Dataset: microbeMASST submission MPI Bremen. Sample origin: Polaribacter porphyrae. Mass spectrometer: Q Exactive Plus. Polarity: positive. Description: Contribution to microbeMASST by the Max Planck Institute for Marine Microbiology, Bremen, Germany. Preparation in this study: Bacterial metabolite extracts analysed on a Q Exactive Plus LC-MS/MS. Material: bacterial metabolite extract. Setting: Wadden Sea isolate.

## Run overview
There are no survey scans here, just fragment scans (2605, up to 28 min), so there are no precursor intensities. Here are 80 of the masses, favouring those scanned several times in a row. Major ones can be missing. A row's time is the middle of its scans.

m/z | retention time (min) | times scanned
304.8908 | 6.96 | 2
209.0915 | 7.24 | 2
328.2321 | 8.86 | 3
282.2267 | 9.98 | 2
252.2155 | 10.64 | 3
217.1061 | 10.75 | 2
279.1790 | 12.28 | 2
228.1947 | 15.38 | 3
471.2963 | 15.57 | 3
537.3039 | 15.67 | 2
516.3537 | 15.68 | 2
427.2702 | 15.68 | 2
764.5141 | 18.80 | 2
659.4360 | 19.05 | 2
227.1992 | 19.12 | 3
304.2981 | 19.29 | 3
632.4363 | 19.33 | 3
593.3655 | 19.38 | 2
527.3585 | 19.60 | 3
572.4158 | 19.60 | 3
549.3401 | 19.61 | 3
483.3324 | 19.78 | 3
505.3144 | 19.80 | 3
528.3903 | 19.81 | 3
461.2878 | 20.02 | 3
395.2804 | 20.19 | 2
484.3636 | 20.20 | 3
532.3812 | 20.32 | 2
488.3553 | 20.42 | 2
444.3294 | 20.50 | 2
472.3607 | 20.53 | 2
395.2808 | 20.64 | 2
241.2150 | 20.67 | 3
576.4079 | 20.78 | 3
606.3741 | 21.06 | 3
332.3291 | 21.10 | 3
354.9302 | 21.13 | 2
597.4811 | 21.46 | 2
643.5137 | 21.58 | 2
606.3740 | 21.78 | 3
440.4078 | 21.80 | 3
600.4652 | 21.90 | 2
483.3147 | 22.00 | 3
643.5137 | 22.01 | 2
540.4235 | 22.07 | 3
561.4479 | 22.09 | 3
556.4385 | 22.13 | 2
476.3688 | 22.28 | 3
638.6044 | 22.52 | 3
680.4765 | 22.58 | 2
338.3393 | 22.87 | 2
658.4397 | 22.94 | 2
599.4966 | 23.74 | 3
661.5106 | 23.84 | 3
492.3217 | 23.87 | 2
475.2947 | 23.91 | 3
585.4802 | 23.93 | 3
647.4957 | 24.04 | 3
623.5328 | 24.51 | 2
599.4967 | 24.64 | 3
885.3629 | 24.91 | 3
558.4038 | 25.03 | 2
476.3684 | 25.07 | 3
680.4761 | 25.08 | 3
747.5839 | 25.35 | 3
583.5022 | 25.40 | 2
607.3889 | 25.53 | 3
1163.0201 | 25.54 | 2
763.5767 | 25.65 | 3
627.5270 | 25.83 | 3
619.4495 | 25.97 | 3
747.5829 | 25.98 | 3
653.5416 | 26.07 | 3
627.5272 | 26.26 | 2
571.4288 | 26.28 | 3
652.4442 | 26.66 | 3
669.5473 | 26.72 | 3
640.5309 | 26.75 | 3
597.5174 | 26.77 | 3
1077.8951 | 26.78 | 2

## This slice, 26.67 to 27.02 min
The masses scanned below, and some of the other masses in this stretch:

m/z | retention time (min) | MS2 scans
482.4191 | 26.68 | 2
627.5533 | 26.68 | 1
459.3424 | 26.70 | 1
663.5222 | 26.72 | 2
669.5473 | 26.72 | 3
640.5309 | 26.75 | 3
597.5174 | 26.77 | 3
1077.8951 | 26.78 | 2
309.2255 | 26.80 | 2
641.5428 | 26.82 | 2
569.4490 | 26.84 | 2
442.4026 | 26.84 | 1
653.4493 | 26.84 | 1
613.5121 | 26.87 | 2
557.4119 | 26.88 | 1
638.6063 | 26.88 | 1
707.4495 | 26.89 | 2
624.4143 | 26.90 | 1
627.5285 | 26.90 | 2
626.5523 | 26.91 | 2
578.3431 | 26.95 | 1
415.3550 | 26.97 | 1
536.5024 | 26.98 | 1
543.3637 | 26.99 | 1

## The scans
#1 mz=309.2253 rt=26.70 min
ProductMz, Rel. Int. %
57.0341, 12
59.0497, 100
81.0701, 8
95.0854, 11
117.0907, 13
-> Likely formula C15H32O6 ([M+H]+, ion C15H33O6+).
Peaks: m/z 57.0341 C3H5O+; m/z 59.0497 C3H7O+; m/z 81.0701 C6H9+; m/z 95.0854 C7H11+; m/z 117.0907 C6H13O2+
Possible structures for C15H32O6 [M+H]+ (probability): PPG (5), CC(O)COC(C)COC(C)COC(C)COC(C)CO: 28%; CC(O)COCC(C)OC(C)COCC(C)OC(C)CO: 8%; CC(O)COC(C)COCC(C)OCC(C)OCC(C)O: 4%; OCCCOCCCOCCCOCCCOCCCO: 3%; something else: 57%

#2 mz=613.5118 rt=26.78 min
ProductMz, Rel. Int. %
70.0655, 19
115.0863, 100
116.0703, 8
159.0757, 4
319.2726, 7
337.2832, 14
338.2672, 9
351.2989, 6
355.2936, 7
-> Likely formula C35H68N2O6 ([M+H]+, ion C35H69N2O6+).
Peaks: m/z 70.0655 C4H8N+; m/z 115.0863 C5H11N2O+; m/z 116.0703 C5H10NO2+; m/z 159.0757 C6H11N2O3+; m/z 337.2832 C20H37N2O2+; m/z 338.2672 C20H36NO3+; m/z 351.2989 C21H39N2O2+
Possible structures for C35H68N2O6 [M+H]+ (probability): CC(C)CCCCCCCCCC(O)CC(=O)OC(CCCCCCCCCC(C)C)CC(=O)NC(CCCN)C(=O)O (in silico): 13%; something else: 87%

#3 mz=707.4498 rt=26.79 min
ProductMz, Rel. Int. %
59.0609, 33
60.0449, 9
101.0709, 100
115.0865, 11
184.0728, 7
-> Fragments with one fitting formula: 115.0865 C5H11N2O+, 101.0709 C4H9N2O+. Formula: undetermined. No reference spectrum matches.

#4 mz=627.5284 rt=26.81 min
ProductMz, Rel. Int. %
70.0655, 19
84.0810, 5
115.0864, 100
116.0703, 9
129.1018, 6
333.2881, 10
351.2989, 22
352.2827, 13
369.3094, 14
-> Likely formula C36H70N2O6 ([M+H]+, ion C36H71N2O6+).
Peaks: m/z 70.0655 C4H8N+; m/z 84.0810 C5H10N+; m/z 115.0864 C5H11N2O+; m/z 116.0703 C5H10NO2+; m/z 129.1018 C6H13N2O+; m/z 351.2989 C21H39N2O2+; m/z 369.3094 C21H41N2O3+

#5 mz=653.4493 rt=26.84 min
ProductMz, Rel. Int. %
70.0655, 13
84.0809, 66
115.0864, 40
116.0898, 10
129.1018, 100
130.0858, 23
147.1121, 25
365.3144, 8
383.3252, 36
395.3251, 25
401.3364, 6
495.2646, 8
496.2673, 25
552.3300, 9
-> Fragments with one fitting formula: 147.1121 C6H15N2O2+, 130.0858 C6H12NO2+, 129.1018 C6H13N2O+, 115.0864 C5H11N2O+, 84.0809 C5H10N+, 70.0655 C4H8N+. Possible markers: 84.0809 (lysine or pipecolate immonium). Ranked ion formulas (unconfirmed): C39H61N2O6+, score 0.45. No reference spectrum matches.

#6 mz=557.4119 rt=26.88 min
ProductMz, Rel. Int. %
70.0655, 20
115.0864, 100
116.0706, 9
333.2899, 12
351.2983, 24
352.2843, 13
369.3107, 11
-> Likely formula C30H56N2O7 ([M+H]+, ion C30H57N2O7+). Likely class: Carboxylic acids and derivatives.
Peaks: m/z 70.0655 C4H8N+; m/z 115.0864 C5H11N2O+; m/z 116.0706 C5H10NO2+; m/z 333.2899 C21H37N2O+; m/z 352.2843 C21H38NO3+; m/z 369.3107 C21H41N2O3+

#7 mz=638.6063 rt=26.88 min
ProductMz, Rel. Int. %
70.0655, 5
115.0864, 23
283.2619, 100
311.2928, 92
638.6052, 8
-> Composition C40H80NO4+; not identified further.
Peaks: m/z 283.2619 C18H35O2+; m/z 311.2928 C20H39O2+; m/z 638.6052 precursor

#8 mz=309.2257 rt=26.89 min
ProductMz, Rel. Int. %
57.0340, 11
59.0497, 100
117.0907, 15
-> Likely formula C15H32O6 ([M+H]+, ion C15H33O6+). Likely class: Organooxygen compounds.
Peaks: m/z 57.0340 C3H5O+; m/z 59.0497 C3H7O+; m/z 117.0907 C6H13O2+

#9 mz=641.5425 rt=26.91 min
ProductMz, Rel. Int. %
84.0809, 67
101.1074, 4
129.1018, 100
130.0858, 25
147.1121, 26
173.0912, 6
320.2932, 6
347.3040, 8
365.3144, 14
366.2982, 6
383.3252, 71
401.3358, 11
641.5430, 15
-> Likely formula C37H72N2O6 ([M+H]+, ion C37H73N2O6+).
Peaks: m/z 84.0809 C5H10N+; m/z 101.1074 C5H13N2+; m/z 129.1018 C6H13N2O+; m/z 130.0858 C6H12NO2+; m/z 147.1121 C6H15N2O2+; m/z 173.0912 C7H13N2O3+; m/z 320.2932 C21H38NO+; m/z 347.3040 C22H39N2O+; m/z 365.3144 C22H41N2O2+; m/z 383.3252 C22H43N2O3+; m/z 401.3358 C22H45N2O4+; m/z 641.5430 precursor

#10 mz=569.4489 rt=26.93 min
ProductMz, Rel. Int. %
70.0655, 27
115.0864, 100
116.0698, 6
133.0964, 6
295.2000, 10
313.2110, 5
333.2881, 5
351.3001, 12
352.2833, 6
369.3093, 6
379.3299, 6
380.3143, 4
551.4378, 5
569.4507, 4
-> Likely formula C32H60N2O6 ([M+H]+, ion C32H61N2O6+).
Peaks: m/z 70.0655 C4H8N+; m/z 115.0864 C5H11N2O+; m/z 116.0698 C5H10NO2+; m/z 133.0964 C5H13N2O2+; m/z 313.2110 C16H29N2O4+; m/z 351.3001 C21H39N2O2+; m/z 352.2833 C21H38NO3+; m/z 369.3093 C21H41N2O3+; m/z 379.3299 C23H43N2O2+; m/z 380.3143 C23H42NO3+; m/z 569.4507 precursor

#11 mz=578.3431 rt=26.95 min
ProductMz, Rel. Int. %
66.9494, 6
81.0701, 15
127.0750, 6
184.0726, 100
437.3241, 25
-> Composition C28H53NO9P+; not identified further.
Peaks: m/z 81.0701 C6H9+; m/z 127.0750 C7H11O2+; m/z 184.0726 C5H15NO4P+; m/z 437.3241 C26H45O5+

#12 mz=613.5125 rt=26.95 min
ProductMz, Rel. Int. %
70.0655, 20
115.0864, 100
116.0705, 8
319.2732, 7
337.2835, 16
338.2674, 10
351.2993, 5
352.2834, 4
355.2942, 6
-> Likely formula C35H68N2O6 ([M+H]+, ion C35H69N2O6+). Likely class: Carboxylic acids and derivatives.
Peaks: m/z 70.0655 C4H8N+; m/z 115.0864 C5H11N2O+; m/z 116.0705 C5H10NO2+; m/z 319.2732 C20H35N2O+; m/z 337.2835 C20H37N2O2+; m/z 338.2674 C20H36NO3+; m/z 351.2993 C21H39N2O2+; m/z 352.2834 C21H38NO3+; m/z 355.2942 C20H39N2O3+
Possible structures for C35H68N2O6 [M+H]+ (probability): CC(C)CCCCCCCCCC(O)CC(=O)OC(CCCCCCCCCC(C)C)CC(=O)NC(CCCN)C(=O)O (in silico): 13%; something else: 87%

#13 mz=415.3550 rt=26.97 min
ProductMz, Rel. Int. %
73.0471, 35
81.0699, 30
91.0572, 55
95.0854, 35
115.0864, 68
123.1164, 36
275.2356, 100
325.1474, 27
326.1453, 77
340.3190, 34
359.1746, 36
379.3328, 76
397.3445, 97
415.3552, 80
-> Fragments with one fitting formula: 123.1164 C9H15+, 115.0864 C5H11N2O+, 95.0854 C7H11+, 81.0699 C6H9+. Formula: undetermined. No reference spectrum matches.

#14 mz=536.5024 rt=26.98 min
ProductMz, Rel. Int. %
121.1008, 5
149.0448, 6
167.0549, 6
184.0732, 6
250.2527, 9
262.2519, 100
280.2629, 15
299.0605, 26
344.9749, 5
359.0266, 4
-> Likely formula C34H65NO3 ([M+H]+, ion C34H66NO3+).
Peaks: m/z 121.1008 C9H13+; m/z 250.2527 C17H32N+; m/z 262.2519 C18H32N+; m/z 280.2629 C18H34NO+

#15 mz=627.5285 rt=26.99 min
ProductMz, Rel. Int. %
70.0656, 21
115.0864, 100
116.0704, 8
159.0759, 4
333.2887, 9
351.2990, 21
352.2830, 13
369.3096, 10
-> Likely formula C36H70N2O6 ([M+H]+, ion C36H71N2O6+).
Peaks: m/z 70.0656 C4H8N+; m/z 115.0864 C5H11N2O+; m/z 116.0704 C5H10NO2+; m/z 159.0759 C6H11N2O3+; m/z 333.2887 C21H37N2O+; m/z 351.2990 C21H39N2O2+; m/z 352.2830 C21H38NO3+; m/z 369.3096 C21H41N2O3+

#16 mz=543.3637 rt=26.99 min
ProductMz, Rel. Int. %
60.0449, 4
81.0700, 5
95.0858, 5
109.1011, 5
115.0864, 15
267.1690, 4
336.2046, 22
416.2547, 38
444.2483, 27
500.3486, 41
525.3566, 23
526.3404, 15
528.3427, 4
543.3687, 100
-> Fragments with one fitting formula: 115.0864 C5H11N2O+, 109.1011 C8H13+, 95.0858 C7H11+, 81.0700 C6H9+. Ranked ion formulas (unconfirmed): C32H48N4NaO2+, score 0.10. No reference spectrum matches.

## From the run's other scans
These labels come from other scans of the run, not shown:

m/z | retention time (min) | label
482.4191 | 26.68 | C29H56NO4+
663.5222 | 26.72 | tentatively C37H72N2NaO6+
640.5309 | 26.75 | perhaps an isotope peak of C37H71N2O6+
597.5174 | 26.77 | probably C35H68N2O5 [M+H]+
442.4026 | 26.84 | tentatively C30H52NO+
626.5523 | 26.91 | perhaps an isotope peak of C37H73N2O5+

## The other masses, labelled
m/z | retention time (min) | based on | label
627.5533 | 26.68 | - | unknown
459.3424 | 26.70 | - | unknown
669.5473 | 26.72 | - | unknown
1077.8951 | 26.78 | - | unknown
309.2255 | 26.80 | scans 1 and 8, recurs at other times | probably C15H32O6 [M+H]+ (perhaps background, or a peak's tail)
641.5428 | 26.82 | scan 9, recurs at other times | probably C37H72N2O6 [M+H]+ (perhaps background, or a peak's tail)
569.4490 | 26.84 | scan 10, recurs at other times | probably C32H60N2O6 [M+H]+ (perhaps background, or a peak's tail)
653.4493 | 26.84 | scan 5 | unknown
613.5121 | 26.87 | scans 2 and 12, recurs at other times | probably C35H68N2O6 [M+H]+ (perhaps background, or a peak's tail)
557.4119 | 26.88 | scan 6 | probably C30H56N2O7 [M+H]+
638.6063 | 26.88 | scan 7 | C40H80NO4+
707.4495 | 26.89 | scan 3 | unknown
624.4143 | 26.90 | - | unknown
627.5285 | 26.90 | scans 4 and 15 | probably C36H70N2O6 [M+H]+
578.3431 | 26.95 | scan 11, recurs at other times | C28H53NO9P+ (perhaps background, or a peak's tail)
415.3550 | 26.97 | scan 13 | unknown
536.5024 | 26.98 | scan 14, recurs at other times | probably C34H65NO3 [M+H]+ (perhaps background, or a peak's tail)
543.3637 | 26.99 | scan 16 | unknown